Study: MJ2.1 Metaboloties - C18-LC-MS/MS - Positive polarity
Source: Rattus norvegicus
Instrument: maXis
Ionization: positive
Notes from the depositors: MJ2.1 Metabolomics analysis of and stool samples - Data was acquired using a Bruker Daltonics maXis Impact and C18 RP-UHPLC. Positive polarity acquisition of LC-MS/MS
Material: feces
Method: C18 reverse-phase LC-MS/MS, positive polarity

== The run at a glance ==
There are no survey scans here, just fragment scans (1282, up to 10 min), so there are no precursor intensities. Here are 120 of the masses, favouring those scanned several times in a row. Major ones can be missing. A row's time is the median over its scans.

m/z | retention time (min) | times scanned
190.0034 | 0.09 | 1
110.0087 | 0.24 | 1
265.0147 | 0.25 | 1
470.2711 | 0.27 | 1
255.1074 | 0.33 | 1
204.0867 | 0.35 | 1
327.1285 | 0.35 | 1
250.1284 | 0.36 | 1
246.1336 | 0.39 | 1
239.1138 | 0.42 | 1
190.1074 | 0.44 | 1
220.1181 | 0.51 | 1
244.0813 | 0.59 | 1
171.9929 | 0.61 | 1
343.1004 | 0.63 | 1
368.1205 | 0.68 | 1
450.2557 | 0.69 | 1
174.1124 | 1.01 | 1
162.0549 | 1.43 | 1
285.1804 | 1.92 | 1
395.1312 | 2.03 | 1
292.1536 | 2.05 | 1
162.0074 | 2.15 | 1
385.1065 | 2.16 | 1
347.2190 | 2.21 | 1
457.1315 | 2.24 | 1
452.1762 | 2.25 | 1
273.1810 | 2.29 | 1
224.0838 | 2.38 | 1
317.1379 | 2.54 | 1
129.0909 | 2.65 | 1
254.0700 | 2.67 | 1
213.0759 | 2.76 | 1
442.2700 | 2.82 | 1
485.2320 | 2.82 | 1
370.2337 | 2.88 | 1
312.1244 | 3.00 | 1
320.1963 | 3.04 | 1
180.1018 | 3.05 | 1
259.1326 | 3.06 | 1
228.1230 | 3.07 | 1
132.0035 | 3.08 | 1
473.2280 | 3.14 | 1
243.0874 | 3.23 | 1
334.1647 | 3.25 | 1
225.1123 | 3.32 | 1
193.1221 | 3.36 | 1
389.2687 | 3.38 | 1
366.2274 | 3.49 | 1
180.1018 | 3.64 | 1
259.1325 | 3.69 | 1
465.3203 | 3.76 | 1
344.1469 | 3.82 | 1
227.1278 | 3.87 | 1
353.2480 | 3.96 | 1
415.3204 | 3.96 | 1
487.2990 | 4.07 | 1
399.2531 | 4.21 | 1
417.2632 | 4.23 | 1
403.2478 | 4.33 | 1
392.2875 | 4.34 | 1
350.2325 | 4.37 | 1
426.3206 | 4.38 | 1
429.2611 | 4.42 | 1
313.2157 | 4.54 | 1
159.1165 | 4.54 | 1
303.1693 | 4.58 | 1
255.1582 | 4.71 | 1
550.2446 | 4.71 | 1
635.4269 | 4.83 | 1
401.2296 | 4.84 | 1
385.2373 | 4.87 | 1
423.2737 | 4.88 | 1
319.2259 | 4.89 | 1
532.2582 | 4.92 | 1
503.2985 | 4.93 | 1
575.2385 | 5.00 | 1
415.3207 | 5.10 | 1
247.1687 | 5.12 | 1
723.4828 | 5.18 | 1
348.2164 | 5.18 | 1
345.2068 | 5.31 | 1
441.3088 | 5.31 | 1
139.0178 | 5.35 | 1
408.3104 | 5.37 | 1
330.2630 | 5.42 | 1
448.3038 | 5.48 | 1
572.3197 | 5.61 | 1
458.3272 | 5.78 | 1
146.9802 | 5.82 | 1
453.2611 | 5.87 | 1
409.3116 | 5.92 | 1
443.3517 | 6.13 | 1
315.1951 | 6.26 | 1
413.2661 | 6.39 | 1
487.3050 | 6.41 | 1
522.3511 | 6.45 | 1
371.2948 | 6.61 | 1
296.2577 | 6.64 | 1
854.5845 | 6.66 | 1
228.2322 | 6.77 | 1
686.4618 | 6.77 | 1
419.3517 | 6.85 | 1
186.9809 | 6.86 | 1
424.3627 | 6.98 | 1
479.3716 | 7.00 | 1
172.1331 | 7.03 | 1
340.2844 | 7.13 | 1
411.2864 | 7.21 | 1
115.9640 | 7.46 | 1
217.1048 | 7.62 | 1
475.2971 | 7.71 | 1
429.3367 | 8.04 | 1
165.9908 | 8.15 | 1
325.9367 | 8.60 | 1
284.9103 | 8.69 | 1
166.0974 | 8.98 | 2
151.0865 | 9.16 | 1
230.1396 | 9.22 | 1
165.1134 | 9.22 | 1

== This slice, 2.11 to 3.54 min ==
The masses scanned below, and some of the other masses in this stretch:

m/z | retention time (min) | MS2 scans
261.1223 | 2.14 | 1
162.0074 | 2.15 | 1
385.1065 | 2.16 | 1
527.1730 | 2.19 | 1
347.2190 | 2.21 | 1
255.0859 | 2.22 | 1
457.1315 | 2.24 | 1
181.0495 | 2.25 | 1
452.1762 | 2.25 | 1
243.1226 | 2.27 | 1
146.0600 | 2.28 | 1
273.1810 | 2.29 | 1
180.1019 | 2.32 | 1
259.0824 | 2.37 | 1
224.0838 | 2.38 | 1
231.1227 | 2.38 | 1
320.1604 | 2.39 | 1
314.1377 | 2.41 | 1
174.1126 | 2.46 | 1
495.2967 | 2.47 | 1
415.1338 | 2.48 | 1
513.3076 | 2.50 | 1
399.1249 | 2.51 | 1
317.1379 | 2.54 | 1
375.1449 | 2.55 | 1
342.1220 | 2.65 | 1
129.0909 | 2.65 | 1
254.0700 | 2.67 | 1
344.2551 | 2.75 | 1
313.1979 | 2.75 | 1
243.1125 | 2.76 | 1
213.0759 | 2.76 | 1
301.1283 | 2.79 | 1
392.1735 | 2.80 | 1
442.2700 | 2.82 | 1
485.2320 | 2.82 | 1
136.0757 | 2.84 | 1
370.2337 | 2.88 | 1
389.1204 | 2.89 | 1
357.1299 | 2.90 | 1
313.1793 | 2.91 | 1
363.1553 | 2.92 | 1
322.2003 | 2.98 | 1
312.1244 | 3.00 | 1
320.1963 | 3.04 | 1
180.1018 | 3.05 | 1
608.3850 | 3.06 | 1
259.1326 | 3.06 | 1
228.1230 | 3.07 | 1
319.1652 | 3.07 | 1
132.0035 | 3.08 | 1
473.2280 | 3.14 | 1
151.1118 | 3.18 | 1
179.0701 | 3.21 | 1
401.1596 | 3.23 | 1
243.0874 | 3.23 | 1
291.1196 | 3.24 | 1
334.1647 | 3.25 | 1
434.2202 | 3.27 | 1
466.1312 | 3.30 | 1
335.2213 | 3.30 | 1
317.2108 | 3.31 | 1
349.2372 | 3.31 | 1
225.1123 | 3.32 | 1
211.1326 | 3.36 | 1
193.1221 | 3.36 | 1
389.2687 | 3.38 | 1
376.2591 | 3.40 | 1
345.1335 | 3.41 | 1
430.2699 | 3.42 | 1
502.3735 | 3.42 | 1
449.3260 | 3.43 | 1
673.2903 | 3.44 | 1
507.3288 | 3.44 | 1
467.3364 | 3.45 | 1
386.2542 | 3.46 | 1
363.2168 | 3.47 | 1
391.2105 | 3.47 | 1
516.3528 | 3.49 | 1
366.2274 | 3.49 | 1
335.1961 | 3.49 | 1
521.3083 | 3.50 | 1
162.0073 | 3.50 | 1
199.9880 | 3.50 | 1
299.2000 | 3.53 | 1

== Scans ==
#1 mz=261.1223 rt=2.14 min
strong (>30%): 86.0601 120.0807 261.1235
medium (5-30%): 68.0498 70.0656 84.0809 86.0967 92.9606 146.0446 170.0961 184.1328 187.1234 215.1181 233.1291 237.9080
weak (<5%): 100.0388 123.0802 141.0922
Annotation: Likely cyclo(-L-Phe-D-6-Hyp), O=C1C(Cc2ccccc2)N=C(O)C2(O)CCCN12 or a close isomer (C14H16N2O3, [M+H]+). (p = 0.70). Likely class: Carboxylic acids and derivatives.
Peak formulas, by exact mass:
  261.1235 C14H17N2O3+ precursor
  233.1291 C13H17N2O2+ (CO lost)
  215.1181 C13H15N2O+ (CH2O2 lost)
  187.1234 C12H15N2+ (C2H2O3 lost)
  170.0961 C12H12N+ (C2H5NO3 lost)
  120.0807 C8H10N+
  100.0388 C4H6NO2+
  86.0967 C5H12N+
  86.0601 C4H8NO+
  84.0809 C5H10N+
  70.0656 C4H8N+
  68.0498 C4H6N+

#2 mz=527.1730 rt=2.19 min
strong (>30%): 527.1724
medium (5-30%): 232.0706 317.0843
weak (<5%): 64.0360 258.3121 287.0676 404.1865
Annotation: Ion formula probably C22H32NaO13+. (p = 0.83).
Peak formulas, by exact mass:
  527.1724 C22H32NaO13+ precursor
  317.0843 C11H18NaO9+
  232.0706 C11H13NaO4+•
Ranked candidates for C22H32O13 [M+Na]+:
  Tinosinen, COc1cc(C=CCO)cc(OC)c1OC1OC(CO)C(O)C(OC2OCC(O)(CO)C2O)C1O: 0.39
  COc1cc(C=CCO)cc(OC)c1OC1OC(CO)C(O)C(O)C1OC1OCC(O)(CO)C1O: 0.11
  COc1cc(C=CCO)cc(OC)c1OC1OCC(O)(COC2OC(CO)C(O)C(O)C2O)C1O: 0.09
  COc1cc(C=CCO)cc(OC)c1OC1OC(CO)C(O)C(OC2OCC(O)(OC)C2O)C1O: 0.04
  COc1cc(C=CCO)cc(OC)c1OC1OC(COC2OCC(O)(CO)C2O)C(O)C(O)C1O: 0.03
  something else: 0.34

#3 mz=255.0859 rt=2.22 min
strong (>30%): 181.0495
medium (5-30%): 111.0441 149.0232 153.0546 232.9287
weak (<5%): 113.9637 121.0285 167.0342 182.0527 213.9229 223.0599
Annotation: Likely formula C12H14O6 ([M+H]+, ion C12H15O6+). (p = 0.88).
Peak formulas, by exact mass:
  181.0495 C9H9O4+ (C3H6O2 lost)
  167.0342 C8H7O4+ (C4H8O2 lost)
  153.0546 C8H9O3+
  149.0232 C8H5O3+
  121.0285 C7H5O2+
  111.0441 C6H7O2+

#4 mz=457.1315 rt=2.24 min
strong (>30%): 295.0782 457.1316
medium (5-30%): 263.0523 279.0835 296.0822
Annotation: Likely formula C18H26O12 ([M+Na]+, ion C18H26NaO12+). (p = 0.99). Likely class: Prenol lipids.
Peak formulas, by exact mass:
  457.1316 C18H26NaO12+ precursor
  295.0782 C12H16NaO7+
  279.0835 C12H16NaO6+
  263.0523 C11H12NaO6+
Ranked candidates for C18H26O12 [M+Na]+:
  COC(=O)CC1C(C(=O)OC)=COC(OC2OC(CO)C(O)C(O)C2O)C1=CCO: 0.40
  something else: 0.60

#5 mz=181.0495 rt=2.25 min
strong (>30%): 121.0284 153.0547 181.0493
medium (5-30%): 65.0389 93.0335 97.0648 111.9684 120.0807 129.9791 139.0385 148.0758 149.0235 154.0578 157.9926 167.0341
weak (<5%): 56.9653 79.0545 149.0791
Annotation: Composition C9H9O4+; not identified further. (p = 1.00).
Peak formulas, by exact mass:
  181.0493 C9H9O4+ precursor
  167.0341 C8H7O4+ (CH2 lost)
  153.0547 C8H9O3+ (CO lost)
  149.0235 C8H5O3+ (CH4O lost)
  139.0385 C7H7O3+ (C2H2O lost)
  121.0284 C7H5O2+ (C2H4O2 lost)
  97.0648 C6H9O+ (C3O3 lost)
  93.0335 C6H5O+ (C3H4O3 lost)
  79.0545 C6H7+
  65.0389 C5H5+
Ranked candidates for C9H10O5 [M+H-H2O]+:
  2-(5-methoxycarbonylfuran-2-yl)propanoic acid, COC(=O)c1ccc(C(C)C(=O)O)o1: 0.13
  something else: 0.87

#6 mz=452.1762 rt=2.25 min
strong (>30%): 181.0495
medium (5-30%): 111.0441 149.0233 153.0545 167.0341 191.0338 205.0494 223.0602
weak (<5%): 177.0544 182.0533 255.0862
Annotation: Elutes with scan 4, and together they fit one molecule, C18H26O12, as [M+Na]+ there and [M+NH4]+ here. That would make the ion C18H30NO12+.
Peak formulas, by exact mass:
  223.0602 C11H11O5+
  205.0494 C11H9O4+
  191.0338 C10H7O4+
  181.0495 C9H9O4+
  177.0544 C10H9O3+
  167.0341 C8H7O4+
  153.0545 C8H9O3+
  149.0233 C8H5O3+
  111.0441 C6H7O2+
Ranked candidates for C18H26O12 [M+NH4]+:
  COC(=O)CC1C(C(=O)OC)=COC(OC2OC(CO)C(O)C(O)C2O)C1=CCO: 0.35
  something else: 0.65

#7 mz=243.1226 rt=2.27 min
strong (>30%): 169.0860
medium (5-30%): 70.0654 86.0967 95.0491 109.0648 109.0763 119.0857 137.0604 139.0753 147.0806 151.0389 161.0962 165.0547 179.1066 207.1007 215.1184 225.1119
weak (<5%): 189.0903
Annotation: Fragments with one fitting formula: 137.0604 C8H9O2+, 119.0857 C9H11+, 109.0763 C6H9N2+, 109.0648 C7H9O+, 95.0491 C6H7O+, 86.0967 C5H12N+, 70.0654 C4H8N+. Possible markers: 70.0654 (proline immonium).

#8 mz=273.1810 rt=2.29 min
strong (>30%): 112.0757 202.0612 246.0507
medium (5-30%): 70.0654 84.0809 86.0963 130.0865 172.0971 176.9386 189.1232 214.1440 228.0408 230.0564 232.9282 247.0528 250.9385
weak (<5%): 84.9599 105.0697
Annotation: Composition C13H25N2O4+; not identified further. Another ion of the same compound would help confirm this.

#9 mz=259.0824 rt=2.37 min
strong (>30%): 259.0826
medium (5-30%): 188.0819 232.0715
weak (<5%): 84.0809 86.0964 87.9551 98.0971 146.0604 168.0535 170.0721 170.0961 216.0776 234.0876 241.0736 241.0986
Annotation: Likely formula C12H10N4O3 ([M+H]+, ion C12H11N4O3+). (p = 0.95). Likely class: Pteridines and derivatives.
Peak formulas, by exact mass:
  259.0826 C12H11N4O3+ precursor
  232.0715 C11H10N3O3+ (HCN lost)
  216.0776 C11H10N3O2+ (HNCO lost)
  188.0819 C10H10N3O+ (C2HNO2 lost)
  170.0721 C10H8N3+ (C2H3NO3 lost)
  146.0604 C9H8NO+
Ranked candidates for C12H10N4O3 [M+H]+:
  8-methoxy-7-methyl-1H-benzo[g]pteridine-2,4-dione, COc1cc2nc3[nH]c(=O)[nH]c(=O)c3nc2cc1C: 0.09
  11-hydroxylumichrome, Cc1cc2nc3[nH]c(=O)[nH]c(=O)c3nc2cc1CO: 0.07
  something else: 0.84

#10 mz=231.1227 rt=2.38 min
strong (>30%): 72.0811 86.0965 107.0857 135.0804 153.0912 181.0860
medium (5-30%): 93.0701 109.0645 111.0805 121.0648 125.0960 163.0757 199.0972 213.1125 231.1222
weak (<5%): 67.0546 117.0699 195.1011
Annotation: Neutral losses: H2O to 213.1125, CH4O to 199.0972. Fragments with one fitting formula: 125.0960 C8H13O+, 111.0805 C7H11O+, 107.0857 C8H11+, 93.0701 C7H9+, 86.0965 C5H12N+, 72.0811 C4H10N+. Possible markers: 86.0965 (leucine or isoleucine immonium).

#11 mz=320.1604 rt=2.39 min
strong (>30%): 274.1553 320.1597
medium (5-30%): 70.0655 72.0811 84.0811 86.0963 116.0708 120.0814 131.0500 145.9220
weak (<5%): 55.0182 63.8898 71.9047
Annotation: Ion formula probably C16H22N3O4+. Another ion of the same compound would help confirm this. (p = 0.66).
Peak formulas, by exact mass:
  320.1597 C16H22N3O4+ precursor
  274.1553 C15H20N3O2+ (CH2O2 lost)
  131.0500 C9H7O+
  120.0814 C8H10N+
  116.0708 C5H10NO2+
  86.0963 C5H12N+
  84.0811 C5H10N+
  72.0811 C4H10N+
  70.0655 C4H8N+
  55.0182 C3H3O+

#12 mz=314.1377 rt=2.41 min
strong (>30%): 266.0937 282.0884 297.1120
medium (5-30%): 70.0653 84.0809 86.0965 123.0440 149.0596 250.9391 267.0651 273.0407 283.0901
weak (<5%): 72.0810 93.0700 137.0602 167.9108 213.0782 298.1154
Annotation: Ion formula probably C18H20NO4+. (p = 0.74).
Peak formulas, by exact mass:
  297.1120 C18H17O4+ (NH3 lost)
  282.0884 C17H14O4+•
  266.0937 C17H14O3+•
  149.0596 C9H9O2+
  123.0440 C7H7O2+
  86.0965 C5H12N+
  84.0809 C5H10N+
  72.0810 C4H10N+
  70.0653 C4H8N+

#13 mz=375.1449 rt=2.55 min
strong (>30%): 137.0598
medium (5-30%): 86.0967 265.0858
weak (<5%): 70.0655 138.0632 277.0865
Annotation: Formula candidates: C21H19N4O3+ 0.44. Fragments with one fitting formula: 86.0967 C5H12N+.

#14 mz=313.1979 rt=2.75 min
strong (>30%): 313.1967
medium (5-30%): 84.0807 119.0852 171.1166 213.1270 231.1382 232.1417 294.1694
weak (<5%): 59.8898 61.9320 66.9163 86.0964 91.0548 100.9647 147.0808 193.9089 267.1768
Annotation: Fragments with one fitting formula: 171.1166 C13H15+, 119.0852 C9H11+, 91.0548 C7H7+, 86.0964 C5H12N+, 84.0807 C5H10N+. Possible markers: 91.0548 (benzyl or tropylium), 86.0964 (leucine or isoleucine immonium), 84.0807 (lysine or pipecolate immonium).

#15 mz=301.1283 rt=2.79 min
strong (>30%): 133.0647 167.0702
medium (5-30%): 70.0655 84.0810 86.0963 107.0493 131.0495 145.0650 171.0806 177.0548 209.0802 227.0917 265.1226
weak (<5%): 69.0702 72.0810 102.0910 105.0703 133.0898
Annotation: Ion formula probably C14H21O7+. This spectrum alone may not be enough to confirm it. (p = 0.78).
Peak formulas, by exact mass:
  227.0917 C11H15O5+ (C3H6O2 lost)
  209.0802 C11H13O4+ (C3H8O3 lost)
  171.0806 C12H11O+
  167.0702 C9H11O3+
  145.0650 C10H9O+
  133.0647 C9H9O+
  131.0495 C9H7O+
  107.0493 C7H7O+
  105.0703 C8H9+
  69.0702 C5H9+

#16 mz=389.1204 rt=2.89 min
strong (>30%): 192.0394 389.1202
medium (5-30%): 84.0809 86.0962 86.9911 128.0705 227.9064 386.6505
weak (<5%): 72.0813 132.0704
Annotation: Fragments with one fitting formula: 128.0705 C6H10NO2+, 86.0962 C5H12N+, 84.0809 C5H10N+.

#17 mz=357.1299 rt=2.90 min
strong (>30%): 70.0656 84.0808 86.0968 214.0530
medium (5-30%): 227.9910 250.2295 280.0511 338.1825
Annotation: Formula candidates: C16H25N2O3S2+ 0.12. Fragments with one fitting formula: 86.0968 C5H12N+, 84.0808 C5H10N+, 70.0656 C4H8N+. Possible markers: 86.0968 (leucine or isoleucine immonium), 84.0808 (lysine or pipecolate immonium), 70.0656 (proline immonium).

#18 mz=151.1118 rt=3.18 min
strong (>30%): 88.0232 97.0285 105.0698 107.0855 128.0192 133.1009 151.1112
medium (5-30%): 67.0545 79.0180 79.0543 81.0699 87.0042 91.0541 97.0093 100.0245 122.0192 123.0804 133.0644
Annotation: Composition C10H15O+; not identified further.

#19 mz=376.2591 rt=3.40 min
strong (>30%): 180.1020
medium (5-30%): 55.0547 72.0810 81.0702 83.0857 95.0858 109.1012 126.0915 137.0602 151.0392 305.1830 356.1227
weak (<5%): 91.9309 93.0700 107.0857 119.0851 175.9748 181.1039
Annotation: Ion formula probably C21H34N3O3+. (p = 0.65).
Peak formulas, by exact mass:
  180.1020 C10H14NO2+
  151.0392 C8H7O3+
  137.0602 C8H9O2+
  126.0915 C7H12NO+
  119.0851 C9H11+
  109.1012 C8H13+
  107.0857 C8H11+
  95.0858 C7H11+
  93.0700 C7H9+
  83.0857 C6H11+
  81.0702 C6H9+
  72.0810 C4H10N+
  55.0547 C4H7+

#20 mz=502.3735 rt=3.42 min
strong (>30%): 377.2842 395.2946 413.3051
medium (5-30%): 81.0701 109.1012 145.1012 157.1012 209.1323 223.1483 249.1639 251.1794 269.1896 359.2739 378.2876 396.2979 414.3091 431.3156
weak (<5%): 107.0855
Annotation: Likely formula C27H48O7 ([M+NH4]+, ion C27H52NO7+). Some main peaks are unassigned, so the spectrum may be mixed.

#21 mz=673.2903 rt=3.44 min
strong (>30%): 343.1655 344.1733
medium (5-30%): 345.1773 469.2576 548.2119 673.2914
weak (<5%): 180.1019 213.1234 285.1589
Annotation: Formula candidates: C41H41N2O7+ 0.09.

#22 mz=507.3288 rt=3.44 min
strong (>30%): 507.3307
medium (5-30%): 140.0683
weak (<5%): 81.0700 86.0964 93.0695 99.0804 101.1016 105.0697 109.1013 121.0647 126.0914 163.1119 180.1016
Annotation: Appears at about the same time as scan 20, and together they fit one molecule, C27H48O7, as [M+NH4]+ there and [M+Na]+ here. Without that clue: Fragments with one fitting formula: 163.1119 C11H15O+, 126.0914 C7H12NO+, 121.0647 C8H9O+, 109.1013 C8H13+, 105.0697 C8H9+, 99.0804 C6H11O+, 93.0695 C7H9+, 86.0964 C5H12N+, 81.0700 C6H9+. Possible markers: 86.0964 (leucine or isoleucine immonium).

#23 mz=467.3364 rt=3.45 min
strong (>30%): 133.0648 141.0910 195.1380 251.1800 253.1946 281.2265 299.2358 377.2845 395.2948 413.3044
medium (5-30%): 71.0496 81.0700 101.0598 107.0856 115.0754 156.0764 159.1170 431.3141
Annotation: Likely formula C27H46O6 ([M+H]+, ion C27H47O6+). (p = 0.90). Likely class: Steroids and steroid derivatives.
Peak formulas, by exact mass:
  431.3141 C27H43O4+ (2 H2O lost)
  413.3044 C27H41O3+ (3 H2O lost)
  395.2948 C27H39O2+
  377.2845 C27H37O+
  253.1946 C19H25+
  251.1800 C19H23+
  195.1380 C12H19O2+
  159.1170 C12H15+
  141.0910 C8H13O2+
  133.0648 C9H9O+
  115.0754 C6H11O2+
  107.0856 C8H11+
  101.0598 C5H9O2+
  81.0700 C6H9+
  71.0496 C4H7O+

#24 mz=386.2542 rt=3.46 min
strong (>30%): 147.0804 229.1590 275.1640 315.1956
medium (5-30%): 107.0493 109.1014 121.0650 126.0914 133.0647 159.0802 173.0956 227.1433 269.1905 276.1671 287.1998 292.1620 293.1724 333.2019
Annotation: Ion formula probably C20H36NO6+. Another ion of the same compound would help confirm this. (p = 0.60).
Peak formulas, by exact mass:
  315.1956 C20H27O3+
  287.1998 C19H27O2+
  275.1640 C17H23O3+
  269.1905 C19H25O+
  173.0956 C12H13O+
  159.0802 C11H11O+
  147.0804 C10H11O+
  133.0647 C9H9O+
  121.0650 C8H9O+
  109.1014 C8H13+
  107.0493 C7H7O+

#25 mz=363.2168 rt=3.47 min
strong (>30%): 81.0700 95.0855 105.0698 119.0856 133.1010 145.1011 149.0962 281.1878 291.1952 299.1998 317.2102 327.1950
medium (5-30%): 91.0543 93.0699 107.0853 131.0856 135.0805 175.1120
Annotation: Likely formula C21H30O5 ([M+H]+, ion C21H31O5+). (p = 0.77).
Peak formulas, by exact mass:
  327.1950 C21H27O3+ (2 H2O lost)
  317.2102 C20H29O3+ (CH2O2 lost)
  299.1998 C20H27O2+ (CH2O2 + H2O lost)
  291.1952 C18H27O3+ (C3H4O2 lost)
  175.1120 C12H15O+
  149.0962 C10H13O+
  145.1011 C11H13+
  135.0805 C9H11O+
  133.1010 C10H13+
  131.0856 C10H11+
  119.0856 C9H11+
  107.0853 C8H11+
  105.0698 C8H9+
  95.0855 C7H11+
  93.0699 C7H9+
  91.0543 C7H7+
  81.0700 C6H9+

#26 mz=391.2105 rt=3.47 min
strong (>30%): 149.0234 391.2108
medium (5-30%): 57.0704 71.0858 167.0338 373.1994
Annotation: Likely formula C20H32O6 ([M+Na]+, ion C20H32NaO6+). This scan alone may not settle the call. (p = 0.79).
Peak formulas, by exact mass:
  391.2108 C20H32NaO6+ precursor
  373.1994 C20H30NaO5+ (H2O lost)
  167.0338 C8H7O4+
  149.0234 C8H5O3+
  71.0858 C5H11+
  57.0704 C4H9+

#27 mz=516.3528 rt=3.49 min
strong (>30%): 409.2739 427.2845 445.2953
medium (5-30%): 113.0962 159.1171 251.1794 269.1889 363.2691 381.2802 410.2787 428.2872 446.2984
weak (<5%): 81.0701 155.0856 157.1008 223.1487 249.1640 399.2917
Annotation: Likely formula C27H46O8 ([M+NH4]+, ion C27H50NO8+). (p = 0.88). Likely class: Steroids and steroid derivatives.
Peak formulas, by exact mass:
  445.2953 C27H41O5+
  427.2845 C27H39O4+
  381.2802 C26H37O2+
  269.1889 C19H25O+
  251.1794 C19H23+
  159.1171 C12H15+
  113.0962 C7H13O+
  81.0701 C6H9+

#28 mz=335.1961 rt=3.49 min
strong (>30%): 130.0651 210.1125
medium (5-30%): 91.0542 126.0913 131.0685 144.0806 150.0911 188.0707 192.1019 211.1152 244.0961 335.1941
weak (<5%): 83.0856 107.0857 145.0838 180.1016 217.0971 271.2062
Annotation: Ion formula probably C18H27N2O4+. Another ion of the same compound would help confirm this. (p = 0.59).
Peak formulas, by exact mass:
  335.1941 C18H27N2O4+ precursor
  217.0971 C12H13N2O2+
  210.1125 C11H16NO3+
  192.1019 C11H14NO2+
  188.0707 C11H10NO2+
  180.1016 C10H14NO2+
  150.0911 C9H12NO+
  144.0806 C10H10N+
  130.0651 C9H8N+
  126.0913 C7H12NO+
  107.0857 C8H11+
  91.0542 C7H7+
  83.0856 C6H11+

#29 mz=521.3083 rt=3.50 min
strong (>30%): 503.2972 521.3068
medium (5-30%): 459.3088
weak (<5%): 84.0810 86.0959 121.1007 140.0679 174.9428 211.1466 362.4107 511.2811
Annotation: Appears at about the same time as scan 27, and together they fit one molecule, C27H46O8, as [M+NH4]+ there and [M+Na]+ here. From this scan alone: Neutral losses: H2O to 503.2972. Fragments with one fitting formula: 121.1007 C9H13+, 86.0959 C5H12N+, 84.0810 C5H10N+.

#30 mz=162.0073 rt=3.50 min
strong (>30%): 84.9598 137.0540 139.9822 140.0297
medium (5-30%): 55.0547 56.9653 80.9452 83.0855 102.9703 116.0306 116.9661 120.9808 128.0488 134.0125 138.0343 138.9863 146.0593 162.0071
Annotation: Reads as inorganic or metal-containing ion. (p = 0.80)

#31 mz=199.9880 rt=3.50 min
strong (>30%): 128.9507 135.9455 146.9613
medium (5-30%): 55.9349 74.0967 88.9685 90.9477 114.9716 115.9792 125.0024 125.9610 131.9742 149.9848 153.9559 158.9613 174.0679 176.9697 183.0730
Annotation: Reads as inorganic or metal-containing ion. (p = 0.80)

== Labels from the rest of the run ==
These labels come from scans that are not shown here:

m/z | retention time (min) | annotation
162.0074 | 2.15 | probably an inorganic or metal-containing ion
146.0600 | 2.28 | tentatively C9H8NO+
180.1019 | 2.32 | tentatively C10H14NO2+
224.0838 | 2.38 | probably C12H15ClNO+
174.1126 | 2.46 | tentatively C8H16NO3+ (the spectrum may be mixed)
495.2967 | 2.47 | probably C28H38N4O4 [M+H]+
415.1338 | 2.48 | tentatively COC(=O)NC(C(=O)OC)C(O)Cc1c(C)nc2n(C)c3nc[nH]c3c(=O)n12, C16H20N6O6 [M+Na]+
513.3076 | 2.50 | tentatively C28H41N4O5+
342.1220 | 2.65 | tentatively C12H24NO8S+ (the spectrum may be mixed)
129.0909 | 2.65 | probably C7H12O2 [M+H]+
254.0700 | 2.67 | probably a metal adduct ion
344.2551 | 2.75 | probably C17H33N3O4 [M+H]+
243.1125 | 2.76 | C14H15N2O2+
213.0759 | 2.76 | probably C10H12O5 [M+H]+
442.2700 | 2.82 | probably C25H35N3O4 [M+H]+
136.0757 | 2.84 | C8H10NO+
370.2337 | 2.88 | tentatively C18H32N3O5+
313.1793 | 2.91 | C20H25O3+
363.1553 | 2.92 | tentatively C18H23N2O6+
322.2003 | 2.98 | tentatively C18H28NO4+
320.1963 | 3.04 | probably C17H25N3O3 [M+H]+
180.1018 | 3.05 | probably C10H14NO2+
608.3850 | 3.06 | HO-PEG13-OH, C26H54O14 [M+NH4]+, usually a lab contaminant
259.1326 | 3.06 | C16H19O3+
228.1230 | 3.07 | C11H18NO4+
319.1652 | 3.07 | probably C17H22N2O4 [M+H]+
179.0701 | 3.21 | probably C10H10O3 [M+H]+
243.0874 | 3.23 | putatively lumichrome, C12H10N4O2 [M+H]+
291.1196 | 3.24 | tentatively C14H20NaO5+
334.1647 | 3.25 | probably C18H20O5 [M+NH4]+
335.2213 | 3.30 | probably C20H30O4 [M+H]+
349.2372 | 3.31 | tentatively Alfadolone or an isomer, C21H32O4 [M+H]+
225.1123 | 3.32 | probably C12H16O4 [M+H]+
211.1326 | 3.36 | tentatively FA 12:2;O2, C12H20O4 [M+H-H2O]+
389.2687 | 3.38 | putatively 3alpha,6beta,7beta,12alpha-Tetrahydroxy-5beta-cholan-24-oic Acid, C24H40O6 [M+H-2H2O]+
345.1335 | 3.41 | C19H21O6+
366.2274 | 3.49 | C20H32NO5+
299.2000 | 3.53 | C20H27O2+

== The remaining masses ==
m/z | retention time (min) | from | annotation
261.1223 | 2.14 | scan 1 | likely cyclo(-L-Phe-D-6-Hyp) or an isomer, C14H16N2O3 [M+H]+
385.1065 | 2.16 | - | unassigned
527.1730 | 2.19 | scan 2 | tentatively C22H32NaO13+
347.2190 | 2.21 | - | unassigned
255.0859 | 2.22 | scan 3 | probably C12H14O6 [M+H]+
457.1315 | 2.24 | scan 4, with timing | probably [M+Na]+ of the molecule that gives 452.1762 (C18H26O12)
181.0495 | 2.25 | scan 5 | C9H9O4+
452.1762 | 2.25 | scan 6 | probably C18H26O12 [M+NH4]+
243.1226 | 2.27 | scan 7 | unassigned
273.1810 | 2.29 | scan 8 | probably C13H25N2O4+
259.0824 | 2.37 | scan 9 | probably C12H10N4O3 [M+H]+
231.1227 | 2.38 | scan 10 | unassigned
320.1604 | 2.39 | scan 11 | tentatively C16H22N3O4+
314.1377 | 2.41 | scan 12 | tentatively C18H20NO4+
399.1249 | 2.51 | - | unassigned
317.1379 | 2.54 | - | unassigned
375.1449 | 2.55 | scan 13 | unassigned
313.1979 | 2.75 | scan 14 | unassigned
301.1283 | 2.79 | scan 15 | tentatively C14H21O7+
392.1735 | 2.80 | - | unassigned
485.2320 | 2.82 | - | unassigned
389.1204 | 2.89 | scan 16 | unassigned
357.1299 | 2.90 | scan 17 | unassigned
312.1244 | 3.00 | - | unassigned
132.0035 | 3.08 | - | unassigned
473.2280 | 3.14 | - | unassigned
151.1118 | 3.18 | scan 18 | probably C10H15O+
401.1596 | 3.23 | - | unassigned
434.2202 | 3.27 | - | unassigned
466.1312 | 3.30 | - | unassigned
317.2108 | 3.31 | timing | probably [M+H-H2O]+ of the molecule that gives 335.2213 (C20H30O4)
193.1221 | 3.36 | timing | probably [M+H-2H2O]+ of the molecule that gives 211.1326 (tentatively FA 12:2;O2)
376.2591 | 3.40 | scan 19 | tentatively C21H34N3O3+
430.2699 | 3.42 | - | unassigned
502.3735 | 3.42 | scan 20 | probably C27H48O7 [M+NH4]+ (the spectrum may be mixed)
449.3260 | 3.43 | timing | probably [M+H-H2O]+ of the molecule that gives 467.3364 (C27H46O6)
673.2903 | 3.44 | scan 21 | unassigned
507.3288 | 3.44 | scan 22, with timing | probably [M+Na]+ of the molecule that gives 502.3735 (C27H48O7)
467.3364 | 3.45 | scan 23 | probably C27H46O6 [M+H]+
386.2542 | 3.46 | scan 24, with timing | probably [M+NH4]+ of the molecule that gives 391.2105 (C20H32O6)
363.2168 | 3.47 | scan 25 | probably C21H30O5 [M+H]+
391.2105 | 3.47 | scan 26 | probably C20H32O6 [M+Na]+
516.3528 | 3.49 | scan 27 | probably C27H46O8 [M+NH4]+
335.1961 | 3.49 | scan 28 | tentatively C18H27N2O4+
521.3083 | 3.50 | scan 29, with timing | probably [M+Na]+ of the molecule that gives 516.3528 (C27H46O8)
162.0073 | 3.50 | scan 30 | probably an inorganic or metal-containing ion
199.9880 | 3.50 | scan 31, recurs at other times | probably an inorganic or metal-containing ion (perhaps background, or a peak's tail)

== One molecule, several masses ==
- At 2.25 min, 2 masses probably come from one molecule, C18H26O12: 452.1762 [M+NH4]+ and 457.1315 [M+Na]+.
- At 3.30 min, 2 masses probably come from one molecule, C20H30O4: 335.2213 [M+H]+ and 317.2108 [M+H-H2O]+.
- At 3.36 min, 2 masses probably come from one molecule, tentatively FA 12:2;O2 (C12H20O4): 211.1326 [M+H-H2O]+ and 193.1221 [M+H-2H2O]+.
- At 3.42 min, 2 masses probably come from one molecule, C27H48O7: 502.3735 [M+NH4]+ and 507.3288 [M+Na]+.
- At 3.45 min, 2 masses probably come from one molecule, C27H46O6: 467.3364 [M+H]+ and 449.3260 [M+H-H2O]+.
- At 3.47 min, 2 masses probably come from one molecule, C20H32O6: 391.2105 [M+Na]+ and 386.2542 [M+NH4]+.
- At 3.49 min, 2 masses probably come from one molecule, C27H46O8: 516.3528 [M+NH4]+ and 521.3083 [M+Na]+.